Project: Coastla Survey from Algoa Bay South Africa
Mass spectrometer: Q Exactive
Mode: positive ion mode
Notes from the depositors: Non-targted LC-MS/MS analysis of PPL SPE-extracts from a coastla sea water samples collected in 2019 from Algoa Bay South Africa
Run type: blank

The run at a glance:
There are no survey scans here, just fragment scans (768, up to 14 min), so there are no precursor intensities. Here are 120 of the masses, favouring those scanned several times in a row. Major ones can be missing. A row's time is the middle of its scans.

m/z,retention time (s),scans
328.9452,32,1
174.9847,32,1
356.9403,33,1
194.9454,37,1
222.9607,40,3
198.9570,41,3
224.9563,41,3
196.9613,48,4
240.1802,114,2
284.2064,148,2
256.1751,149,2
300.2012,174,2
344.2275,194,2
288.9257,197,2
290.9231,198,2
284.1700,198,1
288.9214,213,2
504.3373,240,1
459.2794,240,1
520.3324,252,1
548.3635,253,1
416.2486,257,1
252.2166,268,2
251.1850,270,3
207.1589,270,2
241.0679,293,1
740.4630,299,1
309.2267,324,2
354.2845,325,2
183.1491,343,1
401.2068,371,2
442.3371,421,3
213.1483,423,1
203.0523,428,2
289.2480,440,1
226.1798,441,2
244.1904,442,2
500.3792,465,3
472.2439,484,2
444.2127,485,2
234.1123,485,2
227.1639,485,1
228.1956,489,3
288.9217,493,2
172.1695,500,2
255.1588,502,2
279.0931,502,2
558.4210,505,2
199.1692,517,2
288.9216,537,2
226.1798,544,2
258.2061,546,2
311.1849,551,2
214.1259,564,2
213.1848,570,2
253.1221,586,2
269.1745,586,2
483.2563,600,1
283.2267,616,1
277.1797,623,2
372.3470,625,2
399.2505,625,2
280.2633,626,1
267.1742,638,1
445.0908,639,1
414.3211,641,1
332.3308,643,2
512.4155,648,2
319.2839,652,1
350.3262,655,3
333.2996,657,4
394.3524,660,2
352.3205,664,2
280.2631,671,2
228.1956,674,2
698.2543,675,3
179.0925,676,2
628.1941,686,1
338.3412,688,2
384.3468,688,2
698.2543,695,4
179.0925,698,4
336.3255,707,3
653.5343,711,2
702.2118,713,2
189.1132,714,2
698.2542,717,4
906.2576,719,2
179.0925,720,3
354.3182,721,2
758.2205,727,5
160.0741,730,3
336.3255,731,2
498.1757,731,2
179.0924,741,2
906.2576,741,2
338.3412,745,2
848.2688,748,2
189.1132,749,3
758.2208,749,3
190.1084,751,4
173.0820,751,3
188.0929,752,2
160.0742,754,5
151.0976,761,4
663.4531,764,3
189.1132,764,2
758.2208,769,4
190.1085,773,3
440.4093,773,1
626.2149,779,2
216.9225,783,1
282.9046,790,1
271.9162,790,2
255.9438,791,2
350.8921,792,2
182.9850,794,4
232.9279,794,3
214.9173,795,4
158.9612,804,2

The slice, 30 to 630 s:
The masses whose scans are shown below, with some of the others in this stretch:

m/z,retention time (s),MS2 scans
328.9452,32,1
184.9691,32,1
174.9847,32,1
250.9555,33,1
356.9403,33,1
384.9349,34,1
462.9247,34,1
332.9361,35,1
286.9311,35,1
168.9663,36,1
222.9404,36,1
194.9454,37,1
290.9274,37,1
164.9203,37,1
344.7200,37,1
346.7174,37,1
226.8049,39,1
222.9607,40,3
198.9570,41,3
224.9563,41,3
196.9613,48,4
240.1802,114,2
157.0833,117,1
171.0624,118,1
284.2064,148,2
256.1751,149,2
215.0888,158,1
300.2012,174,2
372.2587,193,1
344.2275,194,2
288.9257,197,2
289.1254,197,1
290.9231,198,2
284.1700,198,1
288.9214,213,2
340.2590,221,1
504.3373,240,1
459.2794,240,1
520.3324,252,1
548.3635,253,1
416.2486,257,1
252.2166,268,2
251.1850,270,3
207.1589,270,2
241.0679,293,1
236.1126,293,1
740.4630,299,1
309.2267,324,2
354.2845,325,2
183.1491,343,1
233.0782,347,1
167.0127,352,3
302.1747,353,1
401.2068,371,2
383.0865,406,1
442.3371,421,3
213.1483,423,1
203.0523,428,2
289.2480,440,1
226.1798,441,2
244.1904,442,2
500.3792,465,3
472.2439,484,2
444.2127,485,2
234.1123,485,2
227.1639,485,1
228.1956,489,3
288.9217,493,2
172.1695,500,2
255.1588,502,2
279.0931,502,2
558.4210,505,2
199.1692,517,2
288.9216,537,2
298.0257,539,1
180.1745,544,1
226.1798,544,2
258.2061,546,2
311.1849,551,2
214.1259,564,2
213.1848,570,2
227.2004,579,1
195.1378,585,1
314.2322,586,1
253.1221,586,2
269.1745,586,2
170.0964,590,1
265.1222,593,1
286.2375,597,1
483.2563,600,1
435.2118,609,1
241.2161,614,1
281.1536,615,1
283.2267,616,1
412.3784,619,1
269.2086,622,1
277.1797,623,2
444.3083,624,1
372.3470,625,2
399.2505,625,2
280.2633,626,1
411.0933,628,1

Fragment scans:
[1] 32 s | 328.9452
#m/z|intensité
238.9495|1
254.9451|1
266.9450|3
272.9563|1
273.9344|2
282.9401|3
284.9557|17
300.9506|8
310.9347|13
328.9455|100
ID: Reads as inorganic or metal-containing ion. Estimated probability 0.80.

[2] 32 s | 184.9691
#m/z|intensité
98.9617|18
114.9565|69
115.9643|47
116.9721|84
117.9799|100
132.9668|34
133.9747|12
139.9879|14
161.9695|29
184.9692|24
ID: Reads as inorganic or metal-containing ion. Estimated probability 0.80.

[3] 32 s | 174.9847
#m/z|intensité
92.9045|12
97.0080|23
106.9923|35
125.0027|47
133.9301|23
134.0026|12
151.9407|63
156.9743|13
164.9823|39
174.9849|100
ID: Precursor loses H2O to 156.9743.

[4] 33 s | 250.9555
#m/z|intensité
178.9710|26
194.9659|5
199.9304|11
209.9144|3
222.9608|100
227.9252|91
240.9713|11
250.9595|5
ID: Reads as inorganic or metal-containing ion. Estimated probability 0.80.

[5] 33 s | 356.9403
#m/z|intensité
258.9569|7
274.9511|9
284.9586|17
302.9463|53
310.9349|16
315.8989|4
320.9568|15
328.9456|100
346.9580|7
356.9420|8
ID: Reads as inorganic or metal-containing ion. Estimated probability 0.65.

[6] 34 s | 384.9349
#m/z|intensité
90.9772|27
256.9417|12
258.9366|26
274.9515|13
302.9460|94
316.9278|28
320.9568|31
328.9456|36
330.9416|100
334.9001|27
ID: Reads as inorganic or metal-containing ion. Estimated probability 0.65.

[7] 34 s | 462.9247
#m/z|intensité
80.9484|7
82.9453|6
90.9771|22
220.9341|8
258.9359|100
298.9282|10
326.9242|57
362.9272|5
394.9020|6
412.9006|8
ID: Reads as inorganic or metal-containing ion. Estimated probability 0.80.

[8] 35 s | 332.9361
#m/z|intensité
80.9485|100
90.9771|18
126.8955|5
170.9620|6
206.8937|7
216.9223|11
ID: Reads as inorganic or metal-containing ion. Estimated probability 0.65.

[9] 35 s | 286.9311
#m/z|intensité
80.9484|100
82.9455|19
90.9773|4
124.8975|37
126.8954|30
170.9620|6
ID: Reads as inorganic or metal-containing ion. Estimated probability 0.80.

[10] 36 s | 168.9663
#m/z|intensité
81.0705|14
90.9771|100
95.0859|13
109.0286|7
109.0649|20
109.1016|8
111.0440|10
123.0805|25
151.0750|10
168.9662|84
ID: Not annotated.

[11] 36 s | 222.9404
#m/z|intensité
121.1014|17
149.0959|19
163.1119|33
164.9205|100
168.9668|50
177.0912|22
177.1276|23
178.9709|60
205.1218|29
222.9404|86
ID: No annotation.

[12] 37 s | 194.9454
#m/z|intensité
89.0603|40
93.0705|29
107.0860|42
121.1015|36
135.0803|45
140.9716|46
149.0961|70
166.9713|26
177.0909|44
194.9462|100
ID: Not annotated.

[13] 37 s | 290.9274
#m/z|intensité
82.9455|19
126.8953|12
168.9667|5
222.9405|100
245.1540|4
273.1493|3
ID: Reads as inorganic or metal-containing ion. Estimated probability 0.80.

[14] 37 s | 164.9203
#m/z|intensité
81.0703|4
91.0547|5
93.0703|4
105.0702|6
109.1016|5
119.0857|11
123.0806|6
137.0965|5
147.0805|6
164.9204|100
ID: Reads as inorganic or metal-containing ion. This scan alone may not settle the call. Estimated probability 0.59.

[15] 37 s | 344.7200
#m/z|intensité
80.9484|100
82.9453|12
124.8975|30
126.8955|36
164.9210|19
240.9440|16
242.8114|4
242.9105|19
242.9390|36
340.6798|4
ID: Reads as inorganic or metal-containing ion. Estimated probability 0.80.

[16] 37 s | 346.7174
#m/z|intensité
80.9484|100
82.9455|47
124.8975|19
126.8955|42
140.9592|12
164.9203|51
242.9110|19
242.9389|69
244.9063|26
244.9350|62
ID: Reads as inorganic or metal-containing ion. Estimated probability 0.65.

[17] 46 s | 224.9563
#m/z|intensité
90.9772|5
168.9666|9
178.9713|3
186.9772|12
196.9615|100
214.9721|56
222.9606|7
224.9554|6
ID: Reads as inorganic or metal-containing ion. Estimated probability 0.80.

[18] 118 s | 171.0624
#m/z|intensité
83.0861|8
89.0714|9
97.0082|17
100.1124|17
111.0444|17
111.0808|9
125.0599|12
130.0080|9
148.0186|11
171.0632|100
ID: Ion C6H12NaO4+, likely [M+Na]+ of C6H12O4; structure open.

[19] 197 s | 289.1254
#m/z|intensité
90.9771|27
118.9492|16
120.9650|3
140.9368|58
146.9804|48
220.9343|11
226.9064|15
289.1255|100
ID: Ion formula C11H22NaO7+; adduct and structure open. Another ion of the same compound would help confirm this. Some main peaks are unassigned, so the spectrum may be mixed.

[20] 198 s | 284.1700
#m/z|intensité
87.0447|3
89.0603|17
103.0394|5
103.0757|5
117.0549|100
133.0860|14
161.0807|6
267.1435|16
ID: [M+NH4]+ of C11H22O7; best candidate, uncertain: COC(=O)COCCOCCOCCOCCO. Estimated probability 0.69.
Possible structures for C11H22O7 [M+NH4]+ (probability): COC(=O)COCCOCCOCCOCCO, p=0.69; none of these, p=0.31
Fragment ions: 89.0603: C4H9O2+ (C7H17NO5 lost); 103.0394: C4H7O3+; 103.0757: C5H11O2+ (C6H15NO5 lost); 117.0549: C5H9O3+; 133.0860: C6H13O3+ (C5H13NO4 lost); 267.1435: C11H23O7+ (NH3 lost)

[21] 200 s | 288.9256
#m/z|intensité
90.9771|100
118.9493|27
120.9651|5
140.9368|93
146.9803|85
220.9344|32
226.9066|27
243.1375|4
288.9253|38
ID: Reads as inorganic or metal-containing ion. Estimated probability 0.80.

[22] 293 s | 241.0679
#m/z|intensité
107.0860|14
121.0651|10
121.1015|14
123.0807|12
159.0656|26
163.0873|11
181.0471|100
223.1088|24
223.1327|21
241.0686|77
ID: Ion C9H14NaO6+, likely [M+Na]+ of C9H14O6; structure open. Estimated probability 0.84.
Possible structures for C9H14O6 [M+Na]+ (probability): triacetin, CC(=O)OCC(COC(C)=O)OC(C)=O, p=0.39; none of these, p=0.61
Fragment ions: 121.0651: C8H9O+; 123.0807: C8H11O+ (CH3NaO5 lost); 159.0656: C7H11O4+ (C2H3NaO2 lost); 181.0471: C7H10NaO4+ (C2H4O2 lost); 241.0686: precursor

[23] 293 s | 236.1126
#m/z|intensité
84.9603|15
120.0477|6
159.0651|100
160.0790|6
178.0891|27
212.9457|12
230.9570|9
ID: Comes out with scan 22, and together they fit one molecule, C9H14O6, as [M+Na]+ there and [M+NH4]+ here. [M+NH4]+ of C9H14O6, probably triacetin, CC(=O)OCC(COC(C)=O)OC(C)=O. Estimated probability 0.75.
Possible structures for C9H14O6 [M+NH4]+ (probability): triacetin, CC(=O)OCC(COC(C)=O)OC(C)=O, p=0.75; none of these, p=0.25
Fragment ions: 159.0651: C7H11O4+ (C2H7NO2 lost)

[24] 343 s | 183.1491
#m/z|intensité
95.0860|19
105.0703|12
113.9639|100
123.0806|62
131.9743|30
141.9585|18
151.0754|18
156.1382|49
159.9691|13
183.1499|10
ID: Ion C10H19N2O+, likely [M+H]+ of C10H18N2O; structure open. Some main peaks are unassigned, so the spectrum may be mixed.

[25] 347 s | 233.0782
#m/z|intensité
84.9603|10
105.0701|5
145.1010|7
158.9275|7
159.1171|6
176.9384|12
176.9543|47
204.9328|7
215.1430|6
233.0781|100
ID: Best ion formula, uncertain: C11H14NaO4+. This scan alone may not settle the call.

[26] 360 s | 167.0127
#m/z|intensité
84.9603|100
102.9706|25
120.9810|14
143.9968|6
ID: Reads as inorganic or metal-containing ion. Estimated probability 0.80.

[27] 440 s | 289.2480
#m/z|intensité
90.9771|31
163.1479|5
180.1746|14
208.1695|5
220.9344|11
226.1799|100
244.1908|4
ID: Best ion formula, uncertain: C15H33N2O3+. Estimated probability 0.61.
Fragment ions: 163.1479: C12H19+; 180.1746: C12H22N+; 208.1695: C13H22NO+; 226.1799: C13H24NO2+; 244.1908: C13H26NO3+ (C2H7N lost)

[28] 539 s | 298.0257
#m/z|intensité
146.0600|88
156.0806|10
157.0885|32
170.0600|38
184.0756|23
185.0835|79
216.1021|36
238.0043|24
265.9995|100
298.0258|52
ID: Precursor loses CH4O to 265.9995, C2H4O2 to 238.0043.

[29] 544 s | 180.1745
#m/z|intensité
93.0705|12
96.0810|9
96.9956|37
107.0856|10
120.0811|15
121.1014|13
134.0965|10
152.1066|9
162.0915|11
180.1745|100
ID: Best ion formula, uncertain: C12H22N+. May be an in-source fragment.

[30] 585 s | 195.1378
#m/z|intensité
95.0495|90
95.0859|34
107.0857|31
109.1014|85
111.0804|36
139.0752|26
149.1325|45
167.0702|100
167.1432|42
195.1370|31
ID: Ion C12H19O2+, likely [M+H]+ of C12H18O2; structure open. Estimated probability 0.76.
Fragment ions: 95.0495: C6H7O+ (C6H12O lost); 95.0859: C7H11+ (C5H8O2 lost); 107.0857: C8H11+ (C4H8O2 lost); 109.1014: C8H13+ (C4H6O2 lost); 111.0804: C7H11O+ (C5H8O lost); 139.0752: C8H11O2+ (C4H8 lost); 149.1325: C11H17+ (CH2O2 lost); 167.1432: C11H19O+ (CO lost); 195.1370: precursor

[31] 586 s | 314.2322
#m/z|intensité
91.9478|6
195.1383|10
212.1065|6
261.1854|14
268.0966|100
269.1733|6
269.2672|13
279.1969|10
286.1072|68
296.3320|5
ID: Best ion formula, uncertain: C17H32NO4+. Some main peaks are unassigned, so the spectrum may be mixed.

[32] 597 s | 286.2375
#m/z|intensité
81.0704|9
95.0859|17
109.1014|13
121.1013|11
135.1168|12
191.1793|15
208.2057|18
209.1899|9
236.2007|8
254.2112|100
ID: Ion formula C16H32NO3+; adduct and structure open. Estimated probability 1.00.
Fragment ions: 81.0704: C6H9+; 95.0859: C7H11+ (C9H21NO3 lost); 109.1014: C8H13+ (C8H19NO3 lost); 121.1013: C9H13+; 135.1168: C10H15+; 191.1793: C14H23+; 208.2057: C14H26N+ (C2H6O3 lost); 209.1899: C14H25O+ (C2H7NO2 lost); 236.2007: C15H26NO+; 254.2112: C15H28NO2+ (CH4O lost)

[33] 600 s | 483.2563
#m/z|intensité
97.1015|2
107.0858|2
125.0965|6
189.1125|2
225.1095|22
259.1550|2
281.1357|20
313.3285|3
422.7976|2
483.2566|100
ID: Ion C23H40NaO9+, likely [M+Na]+ of C23H40O9; structure open. Estimated probability 0.97.
Fragment ions: 97.1015: C7H13+; 107.0858: C8H11+; 125.0965: C8H13O+; 189.1125: C9H17O4+; 225.1095: C10H18NaO4+; 259.1550: C13H23O5+; 281.1357: C13H22NaO5+; 483.2566: precursor

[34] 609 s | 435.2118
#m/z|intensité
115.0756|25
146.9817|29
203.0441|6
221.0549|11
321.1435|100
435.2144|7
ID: Ion C18H37NaO8P+, likely [M+Na]+ of C18H37O8P; structure open. Estimated probability 0.98.
Possible structures for C18H37O8P [M+Na]+ (probability): bis(2-butoxyethyl) 2-(4-oxobutoxy)ethyl phosphate, CCCCOCCOP(=O)(OCCOCCCC)OCCOCCCC=O, p=0.11; CCCCOCCOP(=O)(OCCOCCCC)OCCOC(=O)CCC (in silico), p=0.08; CCCCOCCOP(=O)(OCCOCCCC)OCCOC(=O)C(C)C (in silico), p=0.03; none of these, p=0.78
Fragment ions: 115.0756: C6H11O2+; 146.9817: C2H5NaO4P+; 203.0441: C6H13NaO4P+; 221.0549: C6H15NaO5P+; 321.1435: C12H27NaO6P+ (C6H10O2 lost); 435.2144: precursor

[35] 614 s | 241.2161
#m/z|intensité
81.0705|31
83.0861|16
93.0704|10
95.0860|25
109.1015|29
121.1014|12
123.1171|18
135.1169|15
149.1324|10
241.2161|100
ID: Level 3: related to FA 20:2, with -C5H8 (-68.0626 Da). That gives C15H28O2 ([M+H]+). The formula is firmer than the structure.
Fragment ions: 81.0705: C6H9+ (C9H20O2 lost); 83.0861: C6H11+ (C9H18O2 lost); 93.0704: C7H9+; 95.0860: C7H11+ (C8H18O2 lost); 109.1015: C8H13+ (C7H16O2 lost); 121.1014: C9H13+; 123.1171: C9H15+ (C6H14O2 lost); 241.2161: precursor

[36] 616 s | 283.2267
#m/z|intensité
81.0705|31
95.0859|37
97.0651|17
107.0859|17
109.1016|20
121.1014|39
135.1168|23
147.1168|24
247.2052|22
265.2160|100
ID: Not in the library, but it fragments like FA 18:2;O offset by -14.0157 = -CH2. Likely C17H30O3, observed as [M+H]+. Likely change: one CH2 fewer (demethylated form or lower homolog). The scaffold is a hypothesis.
Fragment ions: 81.0705: C6H9+; 95.0859: C7H11+ (C10H20O3 lost); 97.0651: C6H9O+ (C11H22O2 lost); 107.0859: C8H11+ (C9H20O3 lost); 109.1016: C8H13+ (C9H18O3 lost); 121.1014: C9H13+ (C8H18O3 lost); 135.1168: C10H15+ (C7H16O3 lost); 147.1168: C11H15+; 247.2052: C17H27O+ (2 H2O lost); 265.2160: C17H29O2+ (H2O lost)

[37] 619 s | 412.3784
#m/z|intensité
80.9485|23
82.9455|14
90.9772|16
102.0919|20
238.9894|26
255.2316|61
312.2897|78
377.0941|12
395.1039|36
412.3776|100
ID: Best ion formula, uncertain: C25H50NO3+. Estimated probability 0.83.
Fragment ions: 102.0919: C5H12NO+; 255.2316: C16H31O2+ (C9H19NO lost); 312.2897: C19H38NO2+ (C6H12O lost); 412.3776: precursor

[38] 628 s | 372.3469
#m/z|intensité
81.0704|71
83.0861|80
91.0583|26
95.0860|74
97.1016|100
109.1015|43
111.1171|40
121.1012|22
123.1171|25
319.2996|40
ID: Ion formula C22H46NO3+; adduct and structure open. Estimated probability 1.00.
Fragment ions: 81.0704: C6H9+; 83.0861: C6H11+; 95.0860: C7H11+; 97.1016: C7H13+; 109.1015: C8H13+; 111.1171: C8H15+; 121.1012: C9H13+; 123.1171: C9H15+; 319.2996: C22H39O+ (2 H2O + NH3 lost)

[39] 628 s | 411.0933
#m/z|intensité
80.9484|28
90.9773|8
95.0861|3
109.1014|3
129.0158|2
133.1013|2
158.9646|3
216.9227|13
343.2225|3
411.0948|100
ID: Low-mass fragments fit 133.1013 C10H13+, 109.1014 C8H13+, 95.0861 C7H11+.

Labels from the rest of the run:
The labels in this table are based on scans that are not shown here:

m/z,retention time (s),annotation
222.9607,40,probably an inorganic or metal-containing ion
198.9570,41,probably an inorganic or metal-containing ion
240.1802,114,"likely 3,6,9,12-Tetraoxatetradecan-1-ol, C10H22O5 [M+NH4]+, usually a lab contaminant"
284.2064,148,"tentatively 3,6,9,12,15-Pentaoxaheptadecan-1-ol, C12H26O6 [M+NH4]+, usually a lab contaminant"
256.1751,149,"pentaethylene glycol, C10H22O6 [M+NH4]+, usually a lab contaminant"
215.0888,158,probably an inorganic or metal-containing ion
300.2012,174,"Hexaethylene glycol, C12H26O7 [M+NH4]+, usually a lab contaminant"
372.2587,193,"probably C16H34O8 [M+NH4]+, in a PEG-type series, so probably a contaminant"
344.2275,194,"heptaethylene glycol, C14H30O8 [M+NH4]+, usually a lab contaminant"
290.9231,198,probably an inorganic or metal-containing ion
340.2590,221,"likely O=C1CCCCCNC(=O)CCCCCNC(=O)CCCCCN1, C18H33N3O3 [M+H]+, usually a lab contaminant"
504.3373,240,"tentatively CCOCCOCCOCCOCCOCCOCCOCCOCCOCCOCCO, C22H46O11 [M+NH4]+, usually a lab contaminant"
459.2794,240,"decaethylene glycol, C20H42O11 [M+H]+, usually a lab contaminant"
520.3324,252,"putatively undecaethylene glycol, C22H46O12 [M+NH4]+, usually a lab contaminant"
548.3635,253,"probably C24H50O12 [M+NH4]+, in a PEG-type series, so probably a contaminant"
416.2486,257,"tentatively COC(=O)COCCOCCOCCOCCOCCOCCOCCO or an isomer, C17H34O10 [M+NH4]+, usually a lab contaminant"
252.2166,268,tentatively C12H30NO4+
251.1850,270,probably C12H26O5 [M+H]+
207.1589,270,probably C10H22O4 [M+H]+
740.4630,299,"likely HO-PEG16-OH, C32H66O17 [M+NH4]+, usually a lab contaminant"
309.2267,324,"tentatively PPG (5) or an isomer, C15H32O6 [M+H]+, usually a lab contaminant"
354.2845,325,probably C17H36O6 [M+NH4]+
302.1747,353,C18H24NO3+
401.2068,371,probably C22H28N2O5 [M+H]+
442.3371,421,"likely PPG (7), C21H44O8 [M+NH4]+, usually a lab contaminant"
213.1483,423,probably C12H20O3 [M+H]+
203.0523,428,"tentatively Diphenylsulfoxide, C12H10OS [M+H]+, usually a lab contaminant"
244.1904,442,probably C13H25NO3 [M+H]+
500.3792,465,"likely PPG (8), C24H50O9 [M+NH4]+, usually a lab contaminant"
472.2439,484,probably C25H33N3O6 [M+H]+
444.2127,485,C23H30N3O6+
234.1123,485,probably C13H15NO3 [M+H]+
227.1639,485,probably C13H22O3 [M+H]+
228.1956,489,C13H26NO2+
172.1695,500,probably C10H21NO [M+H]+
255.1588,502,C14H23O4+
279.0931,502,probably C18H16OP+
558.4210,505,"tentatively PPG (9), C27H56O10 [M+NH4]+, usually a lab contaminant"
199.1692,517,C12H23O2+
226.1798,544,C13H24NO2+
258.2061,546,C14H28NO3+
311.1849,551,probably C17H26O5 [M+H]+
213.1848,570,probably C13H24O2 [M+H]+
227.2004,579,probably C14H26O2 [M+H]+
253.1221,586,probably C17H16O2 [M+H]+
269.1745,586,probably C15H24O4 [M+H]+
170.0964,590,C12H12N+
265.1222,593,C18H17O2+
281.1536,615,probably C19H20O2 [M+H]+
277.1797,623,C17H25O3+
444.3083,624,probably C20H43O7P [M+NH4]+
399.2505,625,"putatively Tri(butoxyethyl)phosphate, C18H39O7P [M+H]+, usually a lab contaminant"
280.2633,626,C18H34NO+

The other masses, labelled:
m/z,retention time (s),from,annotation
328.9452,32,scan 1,probably an inorganic or metal-containing ion
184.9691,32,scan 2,probably an inorganic or metal-containing ion
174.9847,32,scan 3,unlabelled
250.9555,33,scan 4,probably an inorganic or metal-containing ion
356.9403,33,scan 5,probably an inorganic or metal-containing ion
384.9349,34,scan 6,probably an inorganic or metal-containing ion
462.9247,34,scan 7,probably an inorganic or metal-containing ion
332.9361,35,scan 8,probably an inorganic or metal-containing ion
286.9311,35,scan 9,probably an inorganic or metal-containing ion
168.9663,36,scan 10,unlabelled
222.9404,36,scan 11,unlabelled
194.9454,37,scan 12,unlabelled
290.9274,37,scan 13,probably an inorganic or metal-containing ion
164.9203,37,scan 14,probably an inorganic or metal-containing ion
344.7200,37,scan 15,probably an inorganic or metal-containing ion
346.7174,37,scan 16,probably an inorganic or metal-containing ion
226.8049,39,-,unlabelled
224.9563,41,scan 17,probably an inorganic or metal-containing ion
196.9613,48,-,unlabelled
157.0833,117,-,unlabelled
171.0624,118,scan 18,probably C6H12O4 [M+Na]+
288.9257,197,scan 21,probably an inorganic or metal-containing ion
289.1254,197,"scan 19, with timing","probably [M+Na]+ of the molecule that gives 284.1700 (tentatively COC(=O)COCCOCCOCCOCCO), usually a lab contaminant"
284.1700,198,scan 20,"tentatively COC(=O)COCCOCCOCCOCCO, C11H22O7 [M+NH4]+, usually a lab contaminant"
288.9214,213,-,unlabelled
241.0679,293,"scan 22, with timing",probably [M+Na]+ of the molecule that gives 236.1126 (likely triacetin)
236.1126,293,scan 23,"likely triacetin, C9H14O6 [M+NH4]+"
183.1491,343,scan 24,probably C10H18N2O [M+H]+ (the spectrum may be mixed)
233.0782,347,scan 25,tentatively C11H14NaO4+
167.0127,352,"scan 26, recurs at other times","probably an inorganic or metal-containing ion (perhaps background, or a peak's tail)"
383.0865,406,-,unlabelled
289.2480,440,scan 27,tentatively C15H33N2O3+
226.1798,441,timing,probably [M+H-H2O]+ of the molecule that gives 244.1904 (C13H25NO3)
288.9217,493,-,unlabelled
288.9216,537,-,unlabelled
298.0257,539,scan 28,unlabelled
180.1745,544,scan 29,tentatively C12H22N+
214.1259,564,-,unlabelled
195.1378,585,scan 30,probably C12H18O2 [M+H]+
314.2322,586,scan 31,tentatively C17H32NO4+ (the spectrum may be mixed)
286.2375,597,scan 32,C16H32NO3+
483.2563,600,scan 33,probably C23H40O9 [M+Na]+
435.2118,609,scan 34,probably C18H37O8P [M+Na]+
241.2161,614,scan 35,probably C15H28O2 [M+H]+
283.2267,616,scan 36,probably C17H30O3 [M+H]+
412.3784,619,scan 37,tentatively C25H50NO3+
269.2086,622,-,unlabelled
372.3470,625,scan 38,C22H46NO3+
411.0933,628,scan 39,unlabelled

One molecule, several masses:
- At 198 s, 2 masses probably come from one molecule, tentatively COC(=O)COCCOCCOCCOCCO (C11H22O7), usually a lab contaminant: 284.1700 [M+NH4]+ and 289.1254 [M+Na]+.
- At 293 s, 2 masses probably come from one molecule, likely triacetin (C9H14O6): 236.1126 [M+NH4]+ and 241.0679 [M+Na]+.
- At 442 s, 2 masses probably come from one molecule, C13H25NO3: 244.1904 [M+H]+ and 226.1798 [M+H-H2O]+.